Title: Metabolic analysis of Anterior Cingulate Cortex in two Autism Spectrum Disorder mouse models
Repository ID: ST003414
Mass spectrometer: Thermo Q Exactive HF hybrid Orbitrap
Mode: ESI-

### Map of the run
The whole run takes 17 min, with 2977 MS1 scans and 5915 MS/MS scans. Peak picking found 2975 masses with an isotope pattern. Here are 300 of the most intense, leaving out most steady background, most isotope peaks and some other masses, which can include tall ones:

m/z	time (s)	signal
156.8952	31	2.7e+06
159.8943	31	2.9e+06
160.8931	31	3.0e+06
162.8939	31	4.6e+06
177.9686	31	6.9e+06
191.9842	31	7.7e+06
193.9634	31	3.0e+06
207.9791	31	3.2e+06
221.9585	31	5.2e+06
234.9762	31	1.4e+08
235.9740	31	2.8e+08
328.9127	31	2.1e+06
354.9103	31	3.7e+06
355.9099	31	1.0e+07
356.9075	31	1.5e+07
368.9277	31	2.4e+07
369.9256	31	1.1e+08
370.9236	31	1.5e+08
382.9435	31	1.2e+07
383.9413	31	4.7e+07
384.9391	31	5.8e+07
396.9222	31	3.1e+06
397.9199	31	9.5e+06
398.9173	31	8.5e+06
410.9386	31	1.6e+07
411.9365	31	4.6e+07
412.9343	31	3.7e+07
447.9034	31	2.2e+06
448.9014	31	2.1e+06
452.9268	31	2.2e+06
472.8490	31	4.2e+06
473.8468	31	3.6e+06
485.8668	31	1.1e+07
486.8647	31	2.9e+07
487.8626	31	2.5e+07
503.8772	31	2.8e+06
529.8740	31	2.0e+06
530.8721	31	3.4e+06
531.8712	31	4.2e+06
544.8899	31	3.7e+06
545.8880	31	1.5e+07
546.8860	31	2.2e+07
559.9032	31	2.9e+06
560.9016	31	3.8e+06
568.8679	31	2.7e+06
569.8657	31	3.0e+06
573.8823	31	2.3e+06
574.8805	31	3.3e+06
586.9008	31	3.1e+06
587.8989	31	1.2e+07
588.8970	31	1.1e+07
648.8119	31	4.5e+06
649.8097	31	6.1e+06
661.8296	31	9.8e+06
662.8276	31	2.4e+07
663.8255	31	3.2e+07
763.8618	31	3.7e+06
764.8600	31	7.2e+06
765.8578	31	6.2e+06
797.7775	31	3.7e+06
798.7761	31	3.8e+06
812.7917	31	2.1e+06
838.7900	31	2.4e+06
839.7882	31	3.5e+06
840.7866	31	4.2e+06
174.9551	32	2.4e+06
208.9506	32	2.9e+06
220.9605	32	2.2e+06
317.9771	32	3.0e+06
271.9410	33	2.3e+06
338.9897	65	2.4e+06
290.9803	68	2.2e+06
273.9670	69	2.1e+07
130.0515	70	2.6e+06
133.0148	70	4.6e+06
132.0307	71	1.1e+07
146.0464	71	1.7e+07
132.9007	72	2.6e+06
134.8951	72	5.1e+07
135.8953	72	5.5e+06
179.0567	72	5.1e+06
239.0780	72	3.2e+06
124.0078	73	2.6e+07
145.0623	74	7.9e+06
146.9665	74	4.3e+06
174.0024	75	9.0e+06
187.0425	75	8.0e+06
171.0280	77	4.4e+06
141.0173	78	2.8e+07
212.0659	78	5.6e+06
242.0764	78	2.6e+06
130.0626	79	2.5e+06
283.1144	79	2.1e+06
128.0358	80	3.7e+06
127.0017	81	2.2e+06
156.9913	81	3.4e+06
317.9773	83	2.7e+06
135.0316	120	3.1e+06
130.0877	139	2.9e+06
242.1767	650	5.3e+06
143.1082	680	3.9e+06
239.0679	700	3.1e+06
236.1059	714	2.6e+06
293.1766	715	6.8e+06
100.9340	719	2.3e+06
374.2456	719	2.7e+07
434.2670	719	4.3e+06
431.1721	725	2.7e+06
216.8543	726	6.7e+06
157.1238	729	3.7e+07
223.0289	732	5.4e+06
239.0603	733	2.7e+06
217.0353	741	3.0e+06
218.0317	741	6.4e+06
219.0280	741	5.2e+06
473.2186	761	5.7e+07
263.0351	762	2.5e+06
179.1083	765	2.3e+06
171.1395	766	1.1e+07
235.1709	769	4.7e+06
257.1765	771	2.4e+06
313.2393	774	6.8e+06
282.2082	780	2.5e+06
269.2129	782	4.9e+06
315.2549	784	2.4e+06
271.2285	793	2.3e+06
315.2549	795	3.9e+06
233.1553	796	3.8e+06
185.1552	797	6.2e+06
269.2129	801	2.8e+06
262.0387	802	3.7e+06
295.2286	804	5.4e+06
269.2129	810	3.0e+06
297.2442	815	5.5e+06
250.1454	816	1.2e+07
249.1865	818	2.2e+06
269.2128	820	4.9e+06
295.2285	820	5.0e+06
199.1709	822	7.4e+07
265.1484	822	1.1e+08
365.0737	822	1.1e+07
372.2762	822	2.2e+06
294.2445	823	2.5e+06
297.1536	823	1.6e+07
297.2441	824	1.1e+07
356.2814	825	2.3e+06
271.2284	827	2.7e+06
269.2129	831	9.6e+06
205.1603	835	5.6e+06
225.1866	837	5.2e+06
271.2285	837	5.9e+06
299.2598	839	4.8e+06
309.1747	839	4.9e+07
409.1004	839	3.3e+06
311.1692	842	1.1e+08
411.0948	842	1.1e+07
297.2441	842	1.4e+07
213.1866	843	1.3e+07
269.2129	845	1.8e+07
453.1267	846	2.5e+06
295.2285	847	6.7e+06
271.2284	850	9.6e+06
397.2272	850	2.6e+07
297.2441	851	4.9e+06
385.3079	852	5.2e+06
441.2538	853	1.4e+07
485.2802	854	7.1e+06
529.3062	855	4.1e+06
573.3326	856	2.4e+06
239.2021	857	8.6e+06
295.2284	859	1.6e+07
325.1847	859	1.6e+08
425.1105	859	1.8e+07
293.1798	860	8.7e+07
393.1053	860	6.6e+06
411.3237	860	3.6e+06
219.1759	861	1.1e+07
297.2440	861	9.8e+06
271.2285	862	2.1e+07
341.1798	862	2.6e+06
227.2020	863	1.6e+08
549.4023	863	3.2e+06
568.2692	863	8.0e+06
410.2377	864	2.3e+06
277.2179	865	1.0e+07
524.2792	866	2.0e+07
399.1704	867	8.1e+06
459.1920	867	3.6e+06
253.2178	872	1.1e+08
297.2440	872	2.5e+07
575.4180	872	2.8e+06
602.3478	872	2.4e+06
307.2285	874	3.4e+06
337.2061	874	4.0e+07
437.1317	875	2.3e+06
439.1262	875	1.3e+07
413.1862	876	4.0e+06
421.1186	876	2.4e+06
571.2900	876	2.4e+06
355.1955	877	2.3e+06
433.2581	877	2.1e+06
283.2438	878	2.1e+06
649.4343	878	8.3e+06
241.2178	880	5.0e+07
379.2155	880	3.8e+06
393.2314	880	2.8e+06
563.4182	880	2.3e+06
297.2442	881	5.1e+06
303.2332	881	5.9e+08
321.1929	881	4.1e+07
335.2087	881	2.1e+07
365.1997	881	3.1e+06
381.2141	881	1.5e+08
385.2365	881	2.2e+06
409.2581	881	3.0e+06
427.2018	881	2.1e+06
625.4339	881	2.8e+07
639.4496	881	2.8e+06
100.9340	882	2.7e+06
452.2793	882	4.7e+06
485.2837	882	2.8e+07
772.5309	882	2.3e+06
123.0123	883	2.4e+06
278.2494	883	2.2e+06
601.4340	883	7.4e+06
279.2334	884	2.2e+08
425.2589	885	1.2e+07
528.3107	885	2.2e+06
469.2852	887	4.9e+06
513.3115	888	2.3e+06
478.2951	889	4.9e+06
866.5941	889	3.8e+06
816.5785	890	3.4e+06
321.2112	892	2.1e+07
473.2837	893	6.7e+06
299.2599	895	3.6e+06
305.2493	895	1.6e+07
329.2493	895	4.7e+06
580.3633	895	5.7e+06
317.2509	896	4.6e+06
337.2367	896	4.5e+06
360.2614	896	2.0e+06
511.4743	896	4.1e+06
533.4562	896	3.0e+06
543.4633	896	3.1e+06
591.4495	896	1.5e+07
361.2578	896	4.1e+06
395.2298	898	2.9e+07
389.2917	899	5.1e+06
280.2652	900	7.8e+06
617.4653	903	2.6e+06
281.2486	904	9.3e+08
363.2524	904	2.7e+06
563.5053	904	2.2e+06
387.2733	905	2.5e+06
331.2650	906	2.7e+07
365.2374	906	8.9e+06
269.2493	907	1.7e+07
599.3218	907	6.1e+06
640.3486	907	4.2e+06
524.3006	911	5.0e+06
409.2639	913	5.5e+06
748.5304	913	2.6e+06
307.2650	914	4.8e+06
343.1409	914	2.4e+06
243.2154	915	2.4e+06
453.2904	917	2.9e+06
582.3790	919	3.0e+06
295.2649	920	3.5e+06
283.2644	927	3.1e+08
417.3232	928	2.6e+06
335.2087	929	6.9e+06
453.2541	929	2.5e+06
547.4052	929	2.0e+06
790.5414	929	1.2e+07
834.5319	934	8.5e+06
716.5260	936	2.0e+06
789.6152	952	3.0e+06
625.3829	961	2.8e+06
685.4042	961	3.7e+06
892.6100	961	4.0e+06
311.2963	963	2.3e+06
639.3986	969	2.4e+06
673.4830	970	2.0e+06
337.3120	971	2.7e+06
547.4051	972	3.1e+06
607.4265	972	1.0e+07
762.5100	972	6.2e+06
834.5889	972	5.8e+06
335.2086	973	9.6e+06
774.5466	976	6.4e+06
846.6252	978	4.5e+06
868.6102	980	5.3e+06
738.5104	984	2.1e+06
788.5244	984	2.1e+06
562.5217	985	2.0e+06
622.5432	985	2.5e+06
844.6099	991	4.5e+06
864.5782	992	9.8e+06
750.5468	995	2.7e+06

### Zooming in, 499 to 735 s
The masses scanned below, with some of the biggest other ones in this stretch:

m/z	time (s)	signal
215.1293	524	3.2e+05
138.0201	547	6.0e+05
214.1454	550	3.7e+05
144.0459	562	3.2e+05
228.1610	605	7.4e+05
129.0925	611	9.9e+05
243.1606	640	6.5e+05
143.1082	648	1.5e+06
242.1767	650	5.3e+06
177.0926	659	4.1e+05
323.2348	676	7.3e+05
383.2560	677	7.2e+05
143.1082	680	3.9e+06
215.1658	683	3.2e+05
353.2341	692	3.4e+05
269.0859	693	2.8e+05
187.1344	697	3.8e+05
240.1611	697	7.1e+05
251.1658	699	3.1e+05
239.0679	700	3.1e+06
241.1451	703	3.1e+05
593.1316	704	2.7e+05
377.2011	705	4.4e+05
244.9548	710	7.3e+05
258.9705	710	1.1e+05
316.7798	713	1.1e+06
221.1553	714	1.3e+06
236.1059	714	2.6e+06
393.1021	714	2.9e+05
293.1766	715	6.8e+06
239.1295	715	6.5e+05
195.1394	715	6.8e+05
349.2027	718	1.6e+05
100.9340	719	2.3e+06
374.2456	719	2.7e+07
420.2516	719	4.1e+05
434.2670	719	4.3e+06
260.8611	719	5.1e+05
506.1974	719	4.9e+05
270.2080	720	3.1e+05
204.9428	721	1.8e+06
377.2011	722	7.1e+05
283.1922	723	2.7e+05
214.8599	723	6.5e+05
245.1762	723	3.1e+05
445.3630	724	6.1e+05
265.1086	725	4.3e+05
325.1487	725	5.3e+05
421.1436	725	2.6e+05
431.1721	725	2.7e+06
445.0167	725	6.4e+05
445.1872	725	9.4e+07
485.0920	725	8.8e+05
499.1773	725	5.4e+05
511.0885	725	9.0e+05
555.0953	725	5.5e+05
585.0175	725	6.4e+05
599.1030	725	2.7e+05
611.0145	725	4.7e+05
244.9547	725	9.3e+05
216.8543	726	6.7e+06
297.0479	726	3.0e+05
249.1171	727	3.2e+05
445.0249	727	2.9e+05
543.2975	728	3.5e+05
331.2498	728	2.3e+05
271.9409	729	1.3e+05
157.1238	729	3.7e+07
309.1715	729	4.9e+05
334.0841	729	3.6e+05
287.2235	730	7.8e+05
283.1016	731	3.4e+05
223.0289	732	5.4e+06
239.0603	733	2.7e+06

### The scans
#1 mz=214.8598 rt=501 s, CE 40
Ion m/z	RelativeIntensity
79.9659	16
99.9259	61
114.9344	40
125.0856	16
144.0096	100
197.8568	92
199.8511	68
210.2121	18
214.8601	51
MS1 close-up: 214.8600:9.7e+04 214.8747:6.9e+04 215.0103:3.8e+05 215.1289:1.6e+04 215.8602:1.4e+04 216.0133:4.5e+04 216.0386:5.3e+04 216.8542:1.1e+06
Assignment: Reads as inorganic or metal-containing ion. The spectrum may be mixed.

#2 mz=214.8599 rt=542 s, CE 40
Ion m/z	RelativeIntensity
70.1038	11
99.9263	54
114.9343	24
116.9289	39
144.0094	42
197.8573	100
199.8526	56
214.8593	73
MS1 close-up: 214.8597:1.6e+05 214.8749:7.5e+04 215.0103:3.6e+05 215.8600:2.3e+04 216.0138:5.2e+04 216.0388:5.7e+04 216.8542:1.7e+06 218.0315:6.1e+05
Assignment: Reads as inorganic or metal-containing ion. The spectrum may be mixed.

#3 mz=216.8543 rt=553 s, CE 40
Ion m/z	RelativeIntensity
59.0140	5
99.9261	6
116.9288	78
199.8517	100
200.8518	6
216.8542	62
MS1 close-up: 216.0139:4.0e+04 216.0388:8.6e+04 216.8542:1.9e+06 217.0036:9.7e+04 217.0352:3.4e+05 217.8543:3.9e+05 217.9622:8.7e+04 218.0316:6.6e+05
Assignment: Reads as inorganic or metal-containing ion.

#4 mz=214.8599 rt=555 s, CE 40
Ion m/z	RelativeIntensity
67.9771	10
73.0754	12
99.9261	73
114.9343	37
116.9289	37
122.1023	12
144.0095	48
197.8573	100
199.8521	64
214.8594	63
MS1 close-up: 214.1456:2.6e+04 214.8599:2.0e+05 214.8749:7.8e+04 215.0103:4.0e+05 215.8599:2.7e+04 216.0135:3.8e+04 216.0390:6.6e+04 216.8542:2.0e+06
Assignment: Reads as inorganic or metal-containing ion. The spectrum may be mixed.

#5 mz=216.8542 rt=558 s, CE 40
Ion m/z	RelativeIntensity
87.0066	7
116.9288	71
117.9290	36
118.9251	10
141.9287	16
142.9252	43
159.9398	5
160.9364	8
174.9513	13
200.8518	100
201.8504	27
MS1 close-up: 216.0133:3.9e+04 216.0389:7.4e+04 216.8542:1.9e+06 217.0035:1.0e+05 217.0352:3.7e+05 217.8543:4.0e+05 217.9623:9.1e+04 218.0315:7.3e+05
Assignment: Reads as inorganic or metal-containing ion.

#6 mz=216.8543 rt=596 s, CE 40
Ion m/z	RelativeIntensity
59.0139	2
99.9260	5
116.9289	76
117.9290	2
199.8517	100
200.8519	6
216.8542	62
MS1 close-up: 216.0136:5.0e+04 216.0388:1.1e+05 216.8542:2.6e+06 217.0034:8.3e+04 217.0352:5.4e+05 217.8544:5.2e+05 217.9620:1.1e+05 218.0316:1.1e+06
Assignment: Reads as inorganic or metal-containing ion.

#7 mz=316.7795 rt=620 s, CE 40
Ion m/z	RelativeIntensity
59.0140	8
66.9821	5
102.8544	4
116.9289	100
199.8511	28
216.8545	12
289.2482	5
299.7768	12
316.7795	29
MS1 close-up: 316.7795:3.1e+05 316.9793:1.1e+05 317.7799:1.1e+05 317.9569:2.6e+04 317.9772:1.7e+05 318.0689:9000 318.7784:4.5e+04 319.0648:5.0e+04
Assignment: Reads as inorganic or metal-containing ion.

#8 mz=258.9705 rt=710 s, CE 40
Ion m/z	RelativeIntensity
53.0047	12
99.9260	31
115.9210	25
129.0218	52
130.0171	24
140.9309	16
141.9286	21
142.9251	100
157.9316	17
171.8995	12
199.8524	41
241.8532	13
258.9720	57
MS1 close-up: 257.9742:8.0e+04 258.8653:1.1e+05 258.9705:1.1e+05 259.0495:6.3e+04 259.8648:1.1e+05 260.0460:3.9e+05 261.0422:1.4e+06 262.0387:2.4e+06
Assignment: Reads as inorganic or metal-containing ion. The spectrum may be mixed.

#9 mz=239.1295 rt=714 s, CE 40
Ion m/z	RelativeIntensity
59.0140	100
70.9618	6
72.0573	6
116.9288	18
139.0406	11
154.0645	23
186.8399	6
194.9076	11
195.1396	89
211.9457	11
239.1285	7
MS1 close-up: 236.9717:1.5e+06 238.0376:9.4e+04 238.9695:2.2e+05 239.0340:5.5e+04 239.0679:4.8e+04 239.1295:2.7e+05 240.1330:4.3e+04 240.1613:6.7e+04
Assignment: Composition C13H19O4-; not identified further.
Fragment ions: 59.0140: C2H3O2-; 139.0406: C7H7O3-; 154.0645: C8H10O3-•; 195.1396: C12H19O2-; 239.1285: precursor

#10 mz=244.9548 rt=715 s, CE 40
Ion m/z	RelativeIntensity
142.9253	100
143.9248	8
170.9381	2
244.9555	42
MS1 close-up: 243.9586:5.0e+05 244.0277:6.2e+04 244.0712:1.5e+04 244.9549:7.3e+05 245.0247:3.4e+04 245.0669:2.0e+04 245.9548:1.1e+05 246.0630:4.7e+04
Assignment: Ion C5H5BrF3N2O-; neutral C5H6BrF3N2O, RDBE 2; structure open.
Fragment ions: 142.9253: C3BrN2-; 244.9555: precursor

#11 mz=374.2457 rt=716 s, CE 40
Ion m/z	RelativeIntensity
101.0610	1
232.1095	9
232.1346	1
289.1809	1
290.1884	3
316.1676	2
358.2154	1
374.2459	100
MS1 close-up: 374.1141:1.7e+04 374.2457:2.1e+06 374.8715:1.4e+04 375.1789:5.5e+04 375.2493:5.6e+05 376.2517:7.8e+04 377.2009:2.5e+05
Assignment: [M-H]- of C21H33N3O3; best candidate, uncertain: CC(C)(C)C(=O)Nc1cc(NC(=O)C(C)(C)C)cc(NC(=O)C(C)(C)C)c1. Class: Benzene and substituted derivatives.
Fragment ions: 101.0610: C5H9O2-; 232.1095: C12H14N3O2-; 232.1346: C14H18NO2-; 289.1809: C18H25O3-; 290.1884: C16H24N3O2-; 316.1676: C17H22N3O3-; 358.2154: C20H28N3O3-; 374.2459: precursor
Candidates for C21H33N3O3 [M-H]-, with the chance of each: CC(C)(C)C(=O)Nc1cc(NC(=O)C(C)(C)C)cc(NC(=O)C(C)(C)C)c1 65%; CC(C)(C)C(=O)Nc1ccc(NC(=O)C(C)(C)C)c(NC(=O)C(C)(C)C)c1 3%; not listed 32%

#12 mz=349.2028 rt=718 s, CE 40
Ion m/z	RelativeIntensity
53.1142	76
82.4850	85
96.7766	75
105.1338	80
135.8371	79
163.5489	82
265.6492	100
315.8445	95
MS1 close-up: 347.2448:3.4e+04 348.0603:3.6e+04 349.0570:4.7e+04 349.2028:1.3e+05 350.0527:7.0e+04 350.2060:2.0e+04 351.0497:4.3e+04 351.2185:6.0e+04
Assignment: Tentative composition C20H29O5-. Much of the strong signal is not assigned to this ion.

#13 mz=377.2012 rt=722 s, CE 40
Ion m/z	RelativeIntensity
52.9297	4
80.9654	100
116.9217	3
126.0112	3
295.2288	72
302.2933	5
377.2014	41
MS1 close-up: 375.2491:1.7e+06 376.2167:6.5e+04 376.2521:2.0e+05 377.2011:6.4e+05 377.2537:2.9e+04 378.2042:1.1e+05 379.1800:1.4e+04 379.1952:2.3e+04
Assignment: Composition C18H33O6S-; not identified further.
Fragment ions: 80.9654: HO3S-; 295.2288: C18H31O3-; 377.2014: precursor

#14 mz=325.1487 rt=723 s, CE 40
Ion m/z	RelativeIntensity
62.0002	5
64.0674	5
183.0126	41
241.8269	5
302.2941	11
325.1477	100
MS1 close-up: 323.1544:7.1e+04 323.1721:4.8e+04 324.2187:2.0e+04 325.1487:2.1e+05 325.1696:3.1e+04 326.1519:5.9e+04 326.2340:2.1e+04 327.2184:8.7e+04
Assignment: Tentative formulas, best first: C17H25O4S- 0.13.

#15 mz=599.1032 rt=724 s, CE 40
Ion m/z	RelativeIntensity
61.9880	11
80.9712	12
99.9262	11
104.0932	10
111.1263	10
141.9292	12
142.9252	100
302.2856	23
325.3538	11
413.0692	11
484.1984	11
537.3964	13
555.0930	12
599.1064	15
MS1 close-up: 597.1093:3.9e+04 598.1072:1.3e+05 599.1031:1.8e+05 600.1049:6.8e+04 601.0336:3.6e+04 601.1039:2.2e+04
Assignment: Reads as inorganic or metal-containing ion. This scan alone may not settle the call.

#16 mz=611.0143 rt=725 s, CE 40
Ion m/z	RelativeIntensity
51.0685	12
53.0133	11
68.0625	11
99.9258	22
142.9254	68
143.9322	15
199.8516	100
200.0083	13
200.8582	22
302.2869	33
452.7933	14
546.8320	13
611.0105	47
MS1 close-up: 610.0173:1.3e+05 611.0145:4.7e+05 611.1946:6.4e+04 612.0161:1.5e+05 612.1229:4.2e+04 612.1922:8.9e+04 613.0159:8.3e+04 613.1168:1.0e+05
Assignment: Reads as inorganic or metal-containing ion.

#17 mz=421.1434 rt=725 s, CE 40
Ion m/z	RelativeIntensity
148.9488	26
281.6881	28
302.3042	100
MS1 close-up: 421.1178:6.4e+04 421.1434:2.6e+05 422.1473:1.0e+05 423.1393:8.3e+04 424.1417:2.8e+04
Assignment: Tentative composition C22H26ClO6-. Another ion of the same compound would help confirm this. Much of the strong signal is not assigned to this ion.

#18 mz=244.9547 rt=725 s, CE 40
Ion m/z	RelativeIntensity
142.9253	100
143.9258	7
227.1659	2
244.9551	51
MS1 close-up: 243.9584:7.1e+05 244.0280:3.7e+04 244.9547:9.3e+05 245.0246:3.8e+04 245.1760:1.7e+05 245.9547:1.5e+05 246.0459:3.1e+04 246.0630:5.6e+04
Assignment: C5H5BrF3N2O- fits the precursor's mass; [M-H]- of C5H6BrF3N2O. Structure not assigned.
Fragment ions: 142.9253: C3BrN2-; 244.9551: precursor

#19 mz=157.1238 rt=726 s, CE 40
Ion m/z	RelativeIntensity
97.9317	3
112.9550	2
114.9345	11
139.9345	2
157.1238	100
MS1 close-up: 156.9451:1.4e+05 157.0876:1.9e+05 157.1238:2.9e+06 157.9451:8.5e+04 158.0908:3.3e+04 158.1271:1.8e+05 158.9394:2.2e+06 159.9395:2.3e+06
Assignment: C9H17O2-; most likely C9H18O2 as [M-H]-. No structure assigned.

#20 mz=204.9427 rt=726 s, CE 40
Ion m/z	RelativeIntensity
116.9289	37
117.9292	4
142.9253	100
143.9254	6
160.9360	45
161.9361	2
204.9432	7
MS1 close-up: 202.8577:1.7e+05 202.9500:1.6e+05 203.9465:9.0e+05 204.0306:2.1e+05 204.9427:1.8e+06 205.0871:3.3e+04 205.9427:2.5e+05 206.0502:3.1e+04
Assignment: Reads as inorganic or metal-containing ion.

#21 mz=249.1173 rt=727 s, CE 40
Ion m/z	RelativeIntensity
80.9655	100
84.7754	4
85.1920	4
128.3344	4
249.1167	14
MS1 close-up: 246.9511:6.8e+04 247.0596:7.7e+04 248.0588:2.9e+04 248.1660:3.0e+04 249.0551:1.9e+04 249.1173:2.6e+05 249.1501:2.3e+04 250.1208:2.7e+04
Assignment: Tentative composition C11H21O4S-. This scan alone may not settle the call.
Fragment ions: 80.9655: HO3S-; 249.1167: precursor

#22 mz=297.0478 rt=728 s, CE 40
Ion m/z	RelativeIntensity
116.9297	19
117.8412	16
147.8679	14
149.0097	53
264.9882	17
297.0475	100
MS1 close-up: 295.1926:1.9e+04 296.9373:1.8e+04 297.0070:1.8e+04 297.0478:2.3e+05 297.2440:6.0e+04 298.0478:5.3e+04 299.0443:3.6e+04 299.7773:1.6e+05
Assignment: Reads as inorganic or metal-containing ion.

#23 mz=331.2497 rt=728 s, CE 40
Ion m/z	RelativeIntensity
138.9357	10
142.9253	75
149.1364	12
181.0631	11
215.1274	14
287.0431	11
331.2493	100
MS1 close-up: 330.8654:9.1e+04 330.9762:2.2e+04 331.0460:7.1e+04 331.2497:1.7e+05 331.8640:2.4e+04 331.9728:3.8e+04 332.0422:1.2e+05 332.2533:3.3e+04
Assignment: Tentative composition C18H35O5-. Another ion of the same compound would help confirm this. The spectrum may be mixed.

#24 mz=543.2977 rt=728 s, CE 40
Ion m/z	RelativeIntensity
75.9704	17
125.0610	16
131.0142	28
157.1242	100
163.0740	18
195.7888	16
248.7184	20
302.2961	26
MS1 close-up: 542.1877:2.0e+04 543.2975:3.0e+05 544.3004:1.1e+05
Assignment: Unassigned.

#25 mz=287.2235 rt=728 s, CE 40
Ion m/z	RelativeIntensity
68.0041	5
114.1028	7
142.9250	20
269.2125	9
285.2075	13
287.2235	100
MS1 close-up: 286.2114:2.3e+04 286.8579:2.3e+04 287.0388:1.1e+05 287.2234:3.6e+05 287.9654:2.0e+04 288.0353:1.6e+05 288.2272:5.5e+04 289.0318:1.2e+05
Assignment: Tentative composition C16H31O4-.

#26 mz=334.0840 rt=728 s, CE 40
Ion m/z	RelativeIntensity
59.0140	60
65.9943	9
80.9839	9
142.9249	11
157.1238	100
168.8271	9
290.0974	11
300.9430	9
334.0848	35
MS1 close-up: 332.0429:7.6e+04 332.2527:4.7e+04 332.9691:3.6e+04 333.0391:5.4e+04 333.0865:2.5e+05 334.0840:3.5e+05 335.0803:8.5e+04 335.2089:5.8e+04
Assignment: Tentative formulas, best first: C9H22NO8P2- 0.09.

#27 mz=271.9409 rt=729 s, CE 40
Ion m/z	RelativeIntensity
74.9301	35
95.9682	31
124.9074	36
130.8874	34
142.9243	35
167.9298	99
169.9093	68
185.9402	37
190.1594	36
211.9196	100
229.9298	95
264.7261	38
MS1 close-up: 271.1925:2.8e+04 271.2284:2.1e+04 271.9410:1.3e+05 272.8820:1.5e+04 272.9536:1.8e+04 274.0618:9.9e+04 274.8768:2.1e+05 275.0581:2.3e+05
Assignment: Reads as inorganic or metal-containing ion.

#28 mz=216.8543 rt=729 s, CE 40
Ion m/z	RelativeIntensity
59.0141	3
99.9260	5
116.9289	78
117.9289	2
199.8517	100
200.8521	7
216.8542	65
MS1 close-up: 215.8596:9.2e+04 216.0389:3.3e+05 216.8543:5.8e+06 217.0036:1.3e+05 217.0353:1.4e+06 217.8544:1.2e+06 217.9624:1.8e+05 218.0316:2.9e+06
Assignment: Reads as inorganic or metal-containing ion.

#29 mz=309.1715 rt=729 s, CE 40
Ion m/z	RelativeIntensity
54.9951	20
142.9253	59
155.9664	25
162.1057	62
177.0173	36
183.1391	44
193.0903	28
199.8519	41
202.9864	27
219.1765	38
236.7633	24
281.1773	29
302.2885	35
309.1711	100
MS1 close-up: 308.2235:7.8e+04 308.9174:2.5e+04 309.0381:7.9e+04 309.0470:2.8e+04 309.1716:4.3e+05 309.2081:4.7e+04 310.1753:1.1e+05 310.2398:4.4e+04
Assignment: Tentative composition C17H25O5-. This scan alone may not settle the call. Much of the strong signal is not assigned to this ion.

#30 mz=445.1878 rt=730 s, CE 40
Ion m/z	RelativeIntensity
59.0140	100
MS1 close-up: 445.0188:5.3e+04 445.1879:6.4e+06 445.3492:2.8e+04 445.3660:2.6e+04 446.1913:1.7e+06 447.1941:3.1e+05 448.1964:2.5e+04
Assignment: Elutes with scan 17, and the two masses fit one molecule, C22H26O6, as [M+Cl]- there and [M+CH3COO]- here. That would make the ion C24H29O8-.
Fragment ions: 59.0140: C2H3O2-

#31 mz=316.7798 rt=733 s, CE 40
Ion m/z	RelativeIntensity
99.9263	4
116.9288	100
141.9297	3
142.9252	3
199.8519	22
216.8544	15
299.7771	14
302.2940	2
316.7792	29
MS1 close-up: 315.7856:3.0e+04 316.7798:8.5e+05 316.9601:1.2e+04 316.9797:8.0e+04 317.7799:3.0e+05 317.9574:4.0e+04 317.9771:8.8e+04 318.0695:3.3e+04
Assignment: Reads as inorganic or metal-containing ion.

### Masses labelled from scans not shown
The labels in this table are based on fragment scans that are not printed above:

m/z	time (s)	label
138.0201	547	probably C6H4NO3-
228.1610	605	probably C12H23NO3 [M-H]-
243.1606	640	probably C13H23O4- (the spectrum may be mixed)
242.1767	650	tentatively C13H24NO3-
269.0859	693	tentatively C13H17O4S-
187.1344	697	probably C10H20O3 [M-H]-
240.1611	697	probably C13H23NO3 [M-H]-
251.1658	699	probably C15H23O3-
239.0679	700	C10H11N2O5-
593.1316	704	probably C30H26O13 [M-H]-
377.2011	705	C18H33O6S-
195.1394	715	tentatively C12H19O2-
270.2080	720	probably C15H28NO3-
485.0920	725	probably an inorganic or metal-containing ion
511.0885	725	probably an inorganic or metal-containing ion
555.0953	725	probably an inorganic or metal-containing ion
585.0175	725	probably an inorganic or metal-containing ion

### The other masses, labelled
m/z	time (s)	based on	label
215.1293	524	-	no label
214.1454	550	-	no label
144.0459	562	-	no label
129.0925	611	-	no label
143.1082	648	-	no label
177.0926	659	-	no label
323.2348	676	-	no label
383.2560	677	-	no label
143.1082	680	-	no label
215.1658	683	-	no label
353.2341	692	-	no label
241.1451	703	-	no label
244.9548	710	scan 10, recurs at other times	C5H5BrF3N2O- (perhaps background, or a peak's tail)
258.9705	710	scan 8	probably an inorganic or metal-containing ion
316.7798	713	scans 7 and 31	probably an inorganic or metal-containing ion
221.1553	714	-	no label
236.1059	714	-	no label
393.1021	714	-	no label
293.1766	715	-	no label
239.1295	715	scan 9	C13H19O4-
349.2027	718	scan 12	tentatively C20H29O5- (the spectrum may be mixed)
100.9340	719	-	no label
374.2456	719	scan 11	tentatively CC(C)(C)C(=O)Nc1cc(NC(=O)C(C)(C)C)cc(NC(=O)C(C)(C)C)c1, C21H33N3O3 [M-H]-, usually a lab contaminant
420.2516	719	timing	probably [M+HCOO]- of the molecule that gives 374.2456 (C21H33N3O3), usually a lab contaminant
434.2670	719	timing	probably [M+CH3COO]- of the molecule that gives 374.2456 (C21H33N3O3), usually a lab contaminant
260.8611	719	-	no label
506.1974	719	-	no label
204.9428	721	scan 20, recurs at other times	probably an inorganic or metal-containing ion (perhaps background, or a peak's tail)
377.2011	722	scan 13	C18H33O6S-
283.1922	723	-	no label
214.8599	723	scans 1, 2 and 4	probably an inorganic or metal-containing ion
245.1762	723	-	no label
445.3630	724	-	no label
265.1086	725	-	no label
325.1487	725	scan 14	no label
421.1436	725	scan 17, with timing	probably [M+Cl]- of the molecule that gives 445.1872 (tentatively C22H26O6)
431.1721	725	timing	probably [M+HCOO]- of the molecule that gives 445.1872 (tentatively C22H26O6)
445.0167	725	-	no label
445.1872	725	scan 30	tentatively C24H29O8-, which with 431.1721 and 421.1436 fits [M+CH3COO]- of C22H26O6
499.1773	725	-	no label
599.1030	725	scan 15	probably an inorganic or metal-containing ion
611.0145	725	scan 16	probably an inorganic or metal-containing ion
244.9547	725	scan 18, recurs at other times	probably C5H6BrF3N2O [M-H]- (perhaps background, or a peak's tail)
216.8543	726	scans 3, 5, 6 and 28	probably an inorganic or metal-containing ion
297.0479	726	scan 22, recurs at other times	probably an inorganic or metal-containing ion (perhaps background, or a peak's tail)
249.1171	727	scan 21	tentatively C11H21O4S-
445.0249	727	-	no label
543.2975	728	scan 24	no label
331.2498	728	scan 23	tentatively C18H35O5- (the spectrum may be mixed)
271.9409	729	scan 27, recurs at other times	probably an inorganic or metal-containing ion (perhaps background, or a peak's tail)
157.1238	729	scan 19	probably C9H18O2 [M-H]-
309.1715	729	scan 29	tentatively C17H25O5- (the spectrum may be mixed)
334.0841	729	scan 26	no label
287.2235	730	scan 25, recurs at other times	tentatively C16H31O4- (perhaps background, or a peak's tail)
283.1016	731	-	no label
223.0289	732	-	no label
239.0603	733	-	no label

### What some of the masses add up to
- At 719 s, 3 masses probably come from one molecule, tentatively CC(C)(C)C(=O)Nc1cc(NC(=O)C(C)(C)C)cc(NC(=O)C(C)(C)C)c1 (C21H33N3O3), usually a lab contaminant: 374.2456 [M-H]-, 420.2516 [M+HCOO]- and 434.2670 [M+CH3COO]-.
- At 725 s, 3 masses probably come from one molecule, C22H26O6: 445.1872 [M+CH3COO]-, 431.1721 [M+HCOO]- and 421.1436 [M+Cl]-.